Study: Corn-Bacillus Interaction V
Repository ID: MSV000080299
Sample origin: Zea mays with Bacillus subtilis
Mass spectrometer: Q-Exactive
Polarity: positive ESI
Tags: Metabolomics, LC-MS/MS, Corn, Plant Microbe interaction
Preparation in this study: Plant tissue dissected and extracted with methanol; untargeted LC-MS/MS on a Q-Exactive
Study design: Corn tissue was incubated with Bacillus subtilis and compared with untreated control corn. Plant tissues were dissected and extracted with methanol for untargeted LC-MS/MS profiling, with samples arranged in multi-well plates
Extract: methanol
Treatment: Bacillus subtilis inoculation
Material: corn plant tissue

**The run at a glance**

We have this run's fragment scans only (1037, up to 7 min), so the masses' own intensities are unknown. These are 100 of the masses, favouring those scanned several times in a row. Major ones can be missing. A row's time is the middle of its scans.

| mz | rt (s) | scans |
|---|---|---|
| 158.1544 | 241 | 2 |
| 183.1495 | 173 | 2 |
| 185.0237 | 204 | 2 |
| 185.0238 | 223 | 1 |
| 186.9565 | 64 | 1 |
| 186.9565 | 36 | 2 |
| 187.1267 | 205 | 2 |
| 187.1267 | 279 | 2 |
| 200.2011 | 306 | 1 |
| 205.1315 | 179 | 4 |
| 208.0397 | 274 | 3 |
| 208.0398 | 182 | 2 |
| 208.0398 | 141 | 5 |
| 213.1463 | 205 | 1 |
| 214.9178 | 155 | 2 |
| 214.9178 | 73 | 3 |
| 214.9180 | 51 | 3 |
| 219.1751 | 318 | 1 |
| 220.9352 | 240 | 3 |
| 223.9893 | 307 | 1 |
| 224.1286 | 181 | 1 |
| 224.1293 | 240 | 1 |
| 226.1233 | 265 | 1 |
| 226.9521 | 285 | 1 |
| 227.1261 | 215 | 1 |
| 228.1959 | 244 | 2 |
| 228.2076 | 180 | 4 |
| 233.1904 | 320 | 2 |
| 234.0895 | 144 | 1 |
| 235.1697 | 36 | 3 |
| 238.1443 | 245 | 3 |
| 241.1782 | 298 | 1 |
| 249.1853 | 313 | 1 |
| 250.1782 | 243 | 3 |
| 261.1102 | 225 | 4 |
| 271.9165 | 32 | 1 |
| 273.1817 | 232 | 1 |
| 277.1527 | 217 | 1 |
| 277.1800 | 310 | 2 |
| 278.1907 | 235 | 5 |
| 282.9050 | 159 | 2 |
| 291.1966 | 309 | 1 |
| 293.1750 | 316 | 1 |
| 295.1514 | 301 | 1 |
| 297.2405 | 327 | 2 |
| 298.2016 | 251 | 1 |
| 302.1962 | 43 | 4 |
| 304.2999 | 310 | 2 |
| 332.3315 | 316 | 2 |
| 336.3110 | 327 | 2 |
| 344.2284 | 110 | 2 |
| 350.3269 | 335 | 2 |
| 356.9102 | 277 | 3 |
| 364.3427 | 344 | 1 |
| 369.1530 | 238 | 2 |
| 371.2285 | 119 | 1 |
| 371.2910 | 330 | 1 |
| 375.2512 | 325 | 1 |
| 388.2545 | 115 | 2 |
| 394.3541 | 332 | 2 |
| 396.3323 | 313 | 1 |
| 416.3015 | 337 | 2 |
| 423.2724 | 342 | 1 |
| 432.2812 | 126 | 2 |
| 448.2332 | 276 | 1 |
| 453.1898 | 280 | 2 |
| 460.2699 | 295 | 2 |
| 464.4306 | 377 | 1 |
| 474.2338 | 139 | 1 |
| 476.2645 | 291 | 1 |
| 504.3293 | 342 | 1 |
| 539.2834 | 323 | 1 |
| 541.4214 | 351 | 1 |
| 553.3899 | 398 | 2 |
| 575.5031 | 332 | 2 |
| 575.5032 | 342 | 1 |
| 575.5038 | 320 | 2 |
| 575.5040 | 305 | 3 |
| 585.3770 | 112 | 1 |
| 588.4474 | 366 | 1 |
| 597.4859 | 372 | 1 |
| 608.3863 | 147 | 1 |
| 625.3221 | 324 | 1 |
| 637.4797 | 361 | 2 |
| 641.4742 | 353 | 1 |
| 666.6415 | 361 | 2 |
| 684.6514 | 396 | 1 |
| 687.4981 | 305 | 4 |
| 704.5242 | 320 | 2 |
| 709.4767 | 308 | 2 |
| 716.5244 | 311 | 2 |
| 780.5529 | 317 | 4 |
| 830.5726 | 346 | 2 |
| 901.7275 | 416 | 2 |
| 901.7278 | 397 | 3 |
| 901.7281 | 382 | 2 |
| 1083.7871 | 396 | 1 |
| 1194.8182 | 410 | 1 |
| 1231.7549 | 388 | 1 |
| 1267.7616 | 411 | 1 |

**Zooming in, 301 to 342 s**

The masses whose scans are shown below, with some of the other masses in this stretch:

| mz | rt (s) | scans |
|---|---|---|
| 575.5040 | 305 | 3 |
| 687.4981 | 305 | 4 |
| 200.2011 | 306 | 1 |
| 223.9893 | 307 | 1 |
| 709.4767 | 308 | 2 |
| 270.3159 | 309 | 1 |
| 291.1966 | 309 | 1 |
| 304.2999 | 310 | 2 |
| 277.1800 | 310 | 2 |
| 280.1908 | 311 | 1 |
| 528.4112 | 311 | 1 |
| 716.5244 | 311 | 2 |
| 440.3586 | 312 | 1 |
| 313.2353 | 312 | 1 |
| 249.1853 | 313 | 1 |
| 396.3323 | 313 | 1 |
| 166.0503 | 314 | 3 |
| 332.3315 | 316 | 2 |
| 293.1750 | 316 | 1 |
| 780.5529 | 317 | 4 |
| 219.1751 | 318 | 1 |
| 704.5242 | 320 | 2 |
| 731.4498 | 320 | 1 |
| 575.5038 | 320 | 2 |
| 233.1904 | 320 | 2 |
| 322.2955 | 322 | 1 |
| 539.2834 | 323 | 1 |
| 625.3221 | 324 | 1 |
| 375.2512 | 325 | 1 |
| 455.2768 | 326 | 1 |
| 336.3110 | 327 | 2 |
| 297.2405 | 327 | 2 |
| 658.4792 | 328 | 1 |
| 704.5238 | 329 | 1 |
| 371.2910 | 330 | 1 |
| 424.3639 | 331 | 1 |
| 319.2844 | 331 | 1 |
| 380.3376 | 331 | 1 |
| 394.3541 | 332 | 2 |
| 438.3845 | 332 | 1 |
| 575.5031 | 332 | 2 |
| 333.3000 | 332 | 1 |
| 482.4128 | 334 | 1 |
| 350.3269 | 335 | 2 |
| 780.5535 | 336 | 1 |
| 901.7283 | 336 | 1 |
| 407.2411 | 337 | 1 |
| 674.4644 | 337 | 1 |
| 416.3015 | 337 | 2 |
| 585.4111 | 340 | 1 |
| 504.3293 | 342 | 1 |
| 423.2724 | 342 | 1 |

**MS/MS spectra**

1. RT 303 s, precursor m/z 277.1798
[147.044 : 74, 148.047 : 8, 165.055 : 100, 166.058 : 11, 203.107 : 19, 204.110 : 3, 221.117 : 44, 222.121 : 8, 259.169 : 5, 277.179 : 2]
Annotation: Ion formula C17H25O3+; adduct and structure open. (p = 1.00). Likely class: Cinnamic acids and derivatives.
Assigned peaks: 277.179 = C17H25O3+ precursor; 259.169 = C17H23O2+ (loss of H2O); 221.117 = C13H17O3+ (loss of C4H8); 203.107 = C13H15O2+ (loss of C4H10O); 165.055 = C9H9O3+; 147.044 = C9H7O2+

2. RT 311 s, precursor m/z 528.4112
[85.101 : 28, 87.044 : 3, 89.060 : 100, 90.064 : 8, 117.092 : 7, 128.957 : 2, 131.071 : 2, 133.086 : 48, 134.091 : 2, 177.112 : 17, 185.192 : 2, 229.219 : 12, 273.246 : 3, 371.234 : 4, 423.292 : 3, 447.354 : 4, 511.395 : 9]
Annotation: Ion C26H58NO9+, likely [M+NH4]+ of C26H54O9; structure open. (p = 0.94). Likely class: Organooxygen compounds.
Assigned peaks: 177.112 = C8H17O4+; 133.086 = C6H13O3+; 117.092 = C6H13O2+; 89.060 = C4H9O2+; 85.101 = C6H13+
Ranked candidates for C26H54O9 [M+NH4]+: CCCCCCCCCCOCCOCCOCCOCCOCCOCCOCCOCCO: 47%; CC(C)CCCCCCCOCCOCCOCCOCCOCCOCCOCCOCCO: 8%; CCCCCC(CCC)COCCOCCOCCOCCOCCOCCOCCOCCO: 4%; none of these: 41%

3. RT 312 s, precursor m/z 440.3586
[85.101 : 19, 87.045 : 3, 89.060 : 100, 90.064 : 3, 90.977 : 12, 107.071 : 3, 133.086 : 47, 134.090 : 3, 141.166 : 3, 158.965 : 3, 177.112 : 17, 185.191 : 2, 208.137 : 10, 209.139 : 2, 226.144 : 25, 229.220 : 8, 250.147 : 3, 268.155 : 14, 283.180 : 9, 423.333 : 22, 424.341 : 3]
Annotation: Ion formula C22H50NO7+; adduct and structure open. (p = 0.98). Likely class: Organooxygen compounds.
Assigned peaks: 423.333 = C22H47O7+ (loss of NH3); 226.144 = C12H20NO3+; 177.112 = C8H17O4+; 133.086 = C6H13O3+; 89.060 = C4H9O2+; 85.101 = C6H13+

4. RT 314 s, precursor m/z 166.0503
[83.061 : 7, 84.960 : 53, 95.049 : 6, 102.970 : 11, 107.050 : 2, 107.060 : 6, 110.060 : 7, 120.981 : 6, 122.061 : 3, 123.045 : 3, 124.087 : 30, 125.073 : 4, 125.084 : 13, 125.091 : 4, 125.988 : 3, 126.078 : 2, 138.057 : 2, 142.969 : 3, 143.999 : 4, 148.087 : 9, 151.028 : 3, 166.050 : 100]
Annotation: Ion formula C8H8NO3+; adduct and structure open. This scan alone may not settle the call.

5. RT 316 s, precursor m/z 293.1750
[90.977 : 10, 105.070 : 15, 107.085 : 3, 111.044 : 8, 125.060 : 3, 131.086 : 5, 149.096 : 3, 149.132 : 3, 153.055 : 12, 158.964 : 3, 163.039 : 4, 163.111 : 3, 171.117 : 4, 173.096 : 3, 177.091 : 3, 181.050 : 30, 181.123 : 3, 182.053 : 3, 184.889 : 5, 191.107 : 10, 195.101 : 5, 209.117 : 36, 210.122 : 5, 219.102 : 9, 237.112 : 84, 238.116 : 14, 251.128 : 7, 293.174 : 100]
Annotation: Ion formula C17H25O4+; adduct and structure open. (p = 0.99).
Assigned peaks: 293.174 = C17H25O4+ precursor; 251.128 = C14H19O4+ (loss of C3H6); 237.112 = C13H17O4+ (loss of C4H8); 219.102 = C13H15O3+ (loss of C4H10O); 209.117 = C12H17O3+ (loss of C5H8O); 195.101 = C11H15O3+ (loss of C6H10O); 191.107 = C12H15O2+; 181.050 = C9H9O4+; 171.117 = C13H15+; 163.039 = C9H7O3+; 153.055 = C8H9O3+; 131.086 = C10H11+; 111.044 = C6H7O2+; 105.070 = C8H9+

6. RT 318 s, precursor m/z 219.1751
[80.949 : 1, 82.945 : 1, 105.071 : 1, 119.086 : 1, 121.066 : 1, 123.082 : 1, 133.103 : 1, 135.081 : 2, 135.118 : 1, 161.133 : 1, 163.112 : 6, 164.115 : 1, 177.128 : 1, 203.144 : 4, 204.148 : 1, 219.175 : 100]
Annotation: Ion C15H23O+, likely [M+H]+ of C15H22O; structure open. (p = 0.87).
Assigned peaks: 219.175 = C15H23O+ precursor; 203.144 = C14H19O+ (loss of CH4); 177.128 = C12H17O+ (loss of C3H6); 163.112 = C11H15O+ (loss of C4H8); 161.133 = C12H17+ (loss of C3H6O); 135.081 = C9H11O+ (loss of C6H12); 119.086 = C9H11+

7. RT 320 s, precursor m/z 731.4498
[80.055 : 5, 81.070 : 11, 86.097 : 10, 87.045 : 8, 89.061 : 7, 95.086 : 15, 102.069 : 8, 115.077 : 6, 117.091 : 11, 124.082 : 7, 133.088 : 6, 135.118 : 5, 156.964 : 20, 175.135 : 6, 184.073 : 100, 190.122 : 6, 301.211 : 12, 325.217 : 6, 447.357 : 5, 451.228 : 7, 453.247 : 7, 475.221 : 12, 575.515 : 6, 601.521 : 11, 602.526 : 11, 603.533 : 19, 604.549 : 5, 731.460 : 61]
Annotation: Not annotated.

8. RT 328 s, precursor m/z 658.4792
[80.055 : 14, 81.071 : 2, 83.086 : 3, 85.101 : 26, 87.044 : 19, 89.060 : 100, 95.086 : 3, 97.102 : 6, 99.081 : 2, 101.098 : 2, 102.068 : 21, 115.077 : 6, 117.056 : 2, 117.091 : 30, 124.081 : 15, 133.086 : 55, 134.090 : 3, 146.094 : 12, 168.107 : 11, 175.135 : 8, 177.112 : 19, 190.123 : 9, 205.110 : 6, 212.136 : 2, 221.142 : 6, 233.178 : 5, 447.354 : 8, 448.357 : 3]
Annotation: Ion C32H68NO12+, likely [M+NH4]+ of C32H64O12; structure open. (p = 0.91). Likely class: Carboxylic acids and derivatives.
Assigned peaks: 190.123 = C12H16NO+; 177.112 = C8H17O4+; 133.086 = C6H13O3+; 117.091 = C6H13O2+; 89.060 = C4H9O2+; 87.044 = C4H7O2+; 85.101 = C6H13+
Ranked candidates for C32H64O12 [M+NH4]+: CCCCCCCCCCCC(=O)OCCOCCOCCOCCOCCOCCOCCOCCOCCOCCO: 6%; CCCCCCCCCCOCCOCCOCCOCCOCCOCCOCCOCCOCCOCCOC(C)=O: 5%; CCCCCCCCCCCCOCCOCCOCCOCCOCCOCCOCCOCCOCCOCC(=O)O: 4%; CCCCCCCCCCCOCCOCCOCCOCCOCCOCCOCCOCCOCCOCCC(=O)O (in silico): 3%; none of these: 82%

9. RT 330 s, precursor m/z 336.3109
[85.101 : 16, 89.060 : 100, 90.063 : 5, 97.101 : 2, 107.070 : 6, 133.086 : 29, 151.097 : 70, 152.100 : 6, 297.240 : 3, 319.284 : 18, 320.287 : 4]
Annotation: [M+NH4]+ of C18H38O4; probably Triethylene Glycol Monododecyl Ether, CCCCCCCCCCCCOCCOCCOCCO or a near isomer. (p = 0.72). Likely class: Organooxygen compounds.
Assigned peaks: 319.284 = C18H39O4+ (loss of NH3); 151.097 = C6H15O4+; 107.070 = C4H11O3+; 85.101 = C6H13+

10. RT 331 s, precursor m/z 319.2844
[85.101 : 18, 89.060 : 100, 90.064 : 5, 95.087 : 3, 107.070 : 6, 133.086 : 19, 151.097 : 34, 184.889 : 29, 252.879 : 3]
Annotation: Comes out with scan 9, and the two masses fit one molecule, C18H38O4, as [M+NH4]+ there and [M+H]+ here. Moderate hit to Triethylene Glycol Monododecyl Ether, CCCCCCCCCCCCOCCOCCOCCO; C18H38O4 as [M+H]+. The formula is firmer than the structure. Chain isomers are possible.
Assigned peaks: 151.097 = C6H15O4+; 107.070 = C4H11O3+; 85.101 = C6H13+

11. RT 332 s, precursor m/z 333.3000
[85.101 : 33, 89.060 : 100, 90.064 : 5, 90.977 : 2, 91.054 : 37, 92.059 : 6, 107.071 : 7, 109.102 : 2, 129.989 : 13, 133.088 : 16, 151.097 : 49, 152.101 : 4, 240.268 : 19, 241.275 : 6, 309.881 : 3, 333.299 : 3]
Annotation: Tentative composition C19H41O4+. This ion alone may not settle the call. (p = 0.61).
Assigned peaks: 333.299 = C19H41O4+ precursor; 151.097 = C6H15O4+; 91.054 = C7H7+; 85.101 = C6H13+

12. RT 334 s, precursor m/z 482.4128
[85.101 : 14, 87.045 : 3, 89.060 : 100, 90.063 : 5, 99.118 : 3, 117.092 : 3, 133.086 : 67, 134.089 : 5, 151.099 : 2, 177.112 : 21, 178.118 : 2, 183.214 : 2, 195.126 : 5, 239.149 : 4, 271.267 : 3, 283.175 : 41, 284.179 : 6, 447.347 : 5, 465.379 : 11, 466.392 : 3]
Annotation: Unassigned.

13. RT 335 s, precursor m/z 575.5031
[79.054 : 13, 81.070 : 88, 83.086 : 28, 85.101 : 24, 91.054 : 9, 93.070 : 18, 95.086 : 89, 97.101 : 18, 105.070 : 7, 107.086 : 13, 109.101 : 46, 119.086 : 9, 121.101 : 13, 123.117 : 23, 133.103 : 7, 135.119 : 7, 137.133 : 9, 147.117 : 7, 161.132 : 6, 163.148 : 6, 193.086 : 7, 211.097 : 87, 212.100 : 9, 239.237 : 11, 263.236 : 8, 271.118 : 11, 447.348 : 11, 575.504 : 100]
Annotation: Candidate ion formulas, none certain: C37H67O4+, score 0.83. Assuming C37H67O4+: assigned product ions: 447.348 C28H47O4+, 263.236 C18H31O+, 239.237 C16H31O+, 211.097 C11H15O4+, 193.086 C11H13O3+, 163.148 C12H19+, 161.132 C12H17+, 147.117 C11H15+, 137.133 C10H17+, 123.117 C9H15+, 121.101 C9H13+, 119.086 C9H11+, 109.101 C8H13+, 107.086 C8H11+, 105.070 C8H9+, 97.101 C7H13+, 95.086 C7H11+, 93.070 C7H9+, 91.054 C7H7+, 85.101 C6H13+, 83.086 C6H11+, 81.070 C6H9+, 79.054 C6H7+.

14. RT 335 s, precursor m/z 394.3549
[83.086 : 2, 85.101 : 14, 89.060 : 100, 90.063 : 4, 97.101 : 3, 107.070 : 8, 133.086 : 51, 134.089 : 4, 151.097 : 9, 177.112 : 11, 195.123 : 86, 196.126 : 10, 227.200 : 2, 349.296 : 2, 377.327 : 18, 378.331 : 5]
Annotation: Ion C21H48NO5+, likely [M+NH4]+ of C21H44O5; structure open. (p = 0.97). Likely class: Organooxygen compounds.
Assigned peaks: 377.327 = C21H45O5+ (loss of NH3); 195.123 = C8H19O5+; 151.097 = C6H15O4+; 107.070 = C4H11O3+; 85.101 = C6H13+

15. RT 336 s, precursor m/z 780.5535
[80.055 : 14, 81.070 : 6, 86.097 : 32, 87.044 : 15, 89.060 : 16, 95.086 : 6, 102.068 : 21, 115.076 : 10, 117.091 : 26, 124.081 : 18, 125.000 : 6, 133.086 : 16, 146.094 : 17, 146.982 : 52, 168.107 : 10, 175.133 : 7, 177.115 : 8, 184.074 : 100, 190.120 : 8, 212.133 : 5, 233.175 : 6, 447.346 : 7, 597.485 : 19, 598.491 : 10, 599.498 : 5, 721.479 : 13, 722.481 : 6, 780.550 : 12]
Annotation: Tentative composition C42H80NNaO8P+. (p = 0.78). Likely class: Glycerophospholipids.
Assigned peaks: 780.550 = C42H80NNaO8P+ precursor; 721.479 = C39H71NaO8P+ (loss of C3H9N); 598.491 = C33H70NNaO4P+; 233.175 = C12H25O4+; 190.120 = C10H17NNaO+; 175.133 = C9H19O3+; 146.982 = C2H5NaO4P+; 146.094 = C8H13NNa+; 117.091 = C6H13O2+; 115.076 = C6H11O2+; 95.086 = C7H11+; 87.044 = C4H7O2+; 86.097 = C5H12N+; 81.070 = C6H9+

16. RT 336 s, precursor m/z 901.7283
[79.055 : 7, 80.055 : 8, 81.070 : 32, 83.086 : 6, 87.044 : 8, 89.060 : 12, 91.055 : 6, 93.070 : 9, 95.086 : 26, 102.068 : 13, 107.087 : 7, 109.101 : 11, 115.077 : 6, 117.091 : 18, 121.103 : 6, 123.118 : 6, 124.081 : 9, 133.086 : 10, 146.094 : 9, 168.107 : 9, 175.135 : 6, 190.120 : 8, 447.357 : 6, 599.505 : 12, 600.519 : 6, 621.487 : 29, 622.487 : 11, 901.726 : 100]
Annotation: Tentative composition C57H98NaO6+.
Assigned peaks: 901.726 = C57H98NaO6+ precursor; 599.505 = C39H67O4+; 117.091 = C6H13O2+; 109.101 = C8H13+; 107.087 = C8H11+; 95.086 = C7H11+; 93.070 = C7H9+; 91.055 = C7H7+; 87.044 = C4H7O2+; 83.086 = C6H11+; 81.070 = C6H9+; 79.055 = C6H7+

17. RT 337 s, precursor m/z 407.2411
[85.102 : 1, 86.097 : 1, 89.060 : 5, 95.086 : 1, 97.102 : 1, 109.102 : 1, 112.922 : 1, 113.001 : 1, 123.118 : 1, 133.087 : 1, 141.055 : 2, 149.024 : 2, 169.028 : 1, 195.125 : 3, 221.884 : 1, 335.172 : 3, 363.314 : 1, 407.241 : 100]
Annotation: Unknown.

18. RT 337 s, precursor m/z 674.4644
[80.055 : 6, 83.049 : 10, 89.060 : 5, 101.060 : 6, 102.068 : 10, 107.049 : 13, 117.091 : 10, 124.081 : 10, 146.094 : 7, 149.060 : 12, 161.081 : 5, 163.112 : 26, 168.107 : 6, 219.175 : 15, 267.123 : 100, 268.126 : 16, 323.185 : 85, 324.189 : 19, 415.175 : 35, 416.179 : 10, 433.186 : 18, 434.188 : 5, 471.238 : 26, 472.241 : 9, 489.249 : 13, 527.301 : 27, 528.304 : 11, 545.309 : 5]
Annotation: [M+NH4]+ of C39H60O8, probably CC(C)(C)c1cc(CCC(=O)OCC(CO)(CO)COC(=O)CCc2cc(C(C)(C)C)c(O)c(C(C)(C)C)c2)cc(C(C)(C)C)c1O. (p = 0.75). Likely class: Benzene and substituted derivatives.
Assigned peaks: 545.309 = C31H45O8+; 489.249 = C27H37O8+; 433.186 = C23H29O8+; 323.185 = C18H27O5+; 267.123 = C14H19O5+; 219.175 = C15H23O+ (*Cc1cc(C(C)(C)C)c(O)c(C(C)(C)C)c1); 163.112 = C11H15O+; 161.081 = C7H13O4+; 149.060 = C9H9O2+; 117.091 = C6H13O2+; 107.049 = C7H7O+ hydroxybenzyl; 101.060 = C5H9O2+; 83.049 = C5H7O+
Ranked candidates for C39H60O8 [M+NH4]+: CC(C)(C)c1cc(CCC(=O)OCC(CO)(CO)COC(=O)CCc2cc(C(C)(C)C)c(O)c(C(C)(C)C)c2)cc(C(C)(C)C)c1O: 75%; none of these: 25%

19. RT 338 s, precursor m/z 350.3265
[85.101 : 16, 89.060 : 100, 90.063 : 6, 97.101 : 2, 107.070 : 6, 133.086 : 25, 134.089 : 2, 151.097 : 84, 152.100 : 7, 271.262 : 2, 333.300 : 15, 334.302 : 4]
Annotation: Tentatively 2-[2-(2-tridecoxyethoxy)ethoxy]ethanol, CCCCCCCCCCCCCOCCOCCOCCO or a related isomer (C19H40O4, [M+NH4]+). (p = 0.56). Likely class: Organooxygen compounds.
Assigned peaks: 333.300 = C19H41O4+ (loss of NH3); 151.097 = C6H15O4+; 107.070 = C4H11O3+; 85.101 = C6H13+

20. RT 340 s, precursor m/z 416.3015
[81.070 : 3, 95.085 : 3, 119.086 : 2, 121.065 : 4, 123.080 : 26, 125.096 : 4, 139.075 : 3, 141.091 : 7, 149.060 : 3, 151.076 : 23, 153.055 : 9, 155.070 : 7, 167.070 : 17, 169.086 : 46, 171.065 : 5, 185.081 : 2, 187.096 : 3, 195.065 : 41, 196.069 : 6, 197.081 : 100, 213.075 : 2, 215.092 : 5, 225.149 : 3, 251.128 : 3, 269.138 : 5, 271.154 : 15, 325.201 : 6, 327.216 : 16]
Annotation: Ion C22H42NO6+, likely [M+NH4]+ of C22H38O6; structure open. (p = 0.96).
Assigned peaks: 327.216 = C18H31O5+ (loss of C4H11NO); 271.154 = C14H23O5+; 215.092 = C10H15O5+; 197.081 = C10H13O4+; 195.065 = C10H11O4+; 171.065 = C8H11O4+; 169.086 = C9H13O3+; 167.070 = C9H11O3+; 155.070 = C8H11O3+; 153.055 = C8H9O3+; 151.076 = C9H11O2+; 141.091 = C8H13O2+; 123.080 = C8H11O+; 121.065 = C8H9O+

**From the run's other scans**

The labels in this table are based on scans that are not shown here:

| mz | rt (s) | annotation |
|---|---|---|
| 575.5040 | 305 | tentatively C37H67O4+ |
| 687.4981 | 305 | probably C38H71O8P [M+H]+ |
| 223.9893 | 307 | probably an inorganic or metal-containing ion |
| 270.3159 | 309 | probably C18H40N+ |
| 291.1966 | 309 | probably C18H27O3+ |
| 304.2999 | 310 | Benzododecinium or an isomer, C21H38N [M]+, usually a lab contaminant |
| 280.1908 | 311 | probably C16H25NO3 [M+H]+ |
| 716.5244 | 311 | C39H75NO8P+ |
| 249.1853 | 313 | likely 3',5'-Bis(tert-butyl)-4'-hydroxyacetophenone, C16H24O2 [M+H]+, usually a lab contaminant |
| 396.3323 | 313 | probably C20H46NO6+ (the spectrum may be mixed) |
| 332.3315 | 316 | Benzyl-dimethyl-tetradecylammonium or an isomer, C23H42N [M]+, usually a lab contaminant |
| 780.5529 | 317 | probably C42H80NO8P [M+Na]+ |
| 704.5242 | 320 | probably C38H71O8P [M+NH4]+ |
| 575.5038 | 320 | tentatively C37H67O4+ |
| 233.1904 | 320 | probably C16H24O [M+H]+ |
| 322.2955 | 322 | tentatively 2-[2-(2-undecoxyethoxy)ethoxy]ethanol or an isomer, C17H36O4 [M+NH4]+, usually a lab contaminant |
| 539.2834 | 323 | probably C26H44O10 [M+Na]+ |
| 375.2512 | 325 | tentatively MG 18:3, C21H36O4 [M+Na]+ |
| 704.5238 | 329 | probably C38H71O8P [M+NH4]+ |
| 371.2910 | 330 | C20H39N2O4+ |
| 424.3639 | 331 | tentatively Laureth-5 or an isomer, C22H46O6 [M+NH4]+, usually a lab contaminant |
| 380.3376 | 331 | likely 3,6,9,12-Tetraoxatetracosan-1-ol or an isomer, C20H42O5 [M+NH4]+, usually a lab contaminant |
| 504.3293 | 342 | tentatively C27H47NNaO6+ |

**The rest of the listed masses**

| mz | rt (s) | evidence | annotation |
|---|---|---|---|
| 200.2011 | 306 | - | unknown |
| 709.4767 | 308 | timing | probably [M+Na]+ of the molecule that gives 687.4981 (C38H71O8P) |
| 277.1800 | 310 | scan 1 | C17H25O3+ |
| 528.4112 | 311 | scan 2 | probably C26H54O9 [M+NH4]+ |
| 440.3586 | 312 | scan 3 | C22H50NO7+ |
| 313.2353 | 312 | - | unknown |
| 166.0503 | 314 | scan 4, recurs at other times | probably C8H8NO3+ (perhaps background, or a peak's tail) |
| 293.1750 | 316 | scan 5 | C17H25O4+ |
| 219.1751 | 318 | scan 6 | probably C15H22O [M+H]+ |
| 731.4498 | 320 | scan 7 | unknown |
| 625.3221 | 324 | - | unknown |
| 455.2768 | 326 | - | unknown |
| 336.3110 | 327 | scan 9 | likely Triethylene Glycol Monododecyl Ether or an isomer, C18H38O4 [M+NH4]+, usually a lab contaminant |
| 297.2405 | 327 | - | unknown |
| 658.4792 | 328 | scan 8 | probably C32H64O12 [M+NH4]+ |
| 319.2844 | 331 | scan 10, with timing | probably [M+H]+ of the molecule that gives 336.3110 (likely Triethylene Glycol Monododecyl Ether or an isomer), usually a lab contaminant |
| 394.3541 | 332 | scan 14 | probably C21H44O5 [M+NH4]+ |
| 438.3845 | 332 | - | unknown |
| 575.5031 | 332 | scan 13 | unknown |
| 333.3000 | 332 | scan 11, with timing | probably [M+H]+ of the molecule that gives 350.3269 (tentatively 2-[2-(2-tridecoxyethoxy)ethoxy]ethanol or an isomer), usually a lab contaminant |
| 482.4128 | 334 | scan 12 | unknown |
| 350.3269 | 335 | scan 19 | tentatively 2-[2-(2-tridecoxyethoxy)ethoxy]ethanol or an isomer, C19H40O4 [M+NH4]+, usually a lab contaminant |
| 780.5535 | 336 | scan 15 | tentatively C42H80NNaO8P+ |
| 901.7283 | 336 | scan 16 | tentatively C57H98NaO6+ |
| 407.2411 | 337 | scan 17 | unknown |
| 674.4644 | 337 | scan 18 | likely CC(C)(C)c1cc(CCC(=O)OCC(CO)(CO)COC(=O)CCc2cc(C(C)(C)C)c(O)c(C(C)(C)C)c2)cc(C(C)(C)C)c1O, C39H60O8 [M+NH4]+, usually a lab contaminant |
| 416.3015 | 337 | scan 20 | probably C22H38O6 [M+NH4]+ |
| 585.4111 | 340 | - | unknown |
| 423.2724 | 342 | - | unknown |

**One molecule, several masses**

- At 305 s, 2 masses probably come from one molecule, C38H71O8P: 687.4981 [M+H]+ and 709.4767 [M+Na]+.
- At 327 s, 2 masses probably come from one molecule, likely Triethylene Glycol Monododecyl Ether or an isomer (C18H38O4), usually a lab contaminant: 336.3110 [M+NH4]+ and 319.2844 [M+H]+.
- At 335 s, 2 masses probably come from one molecule, tentatively 2-[2-(2-tridecoxyethoxy)ethoxy]ethanol or an isomer (C19H40O4), usually a lab contaminant: 350.3269 [M+NH4]+ and 333.3000 [M+H]+.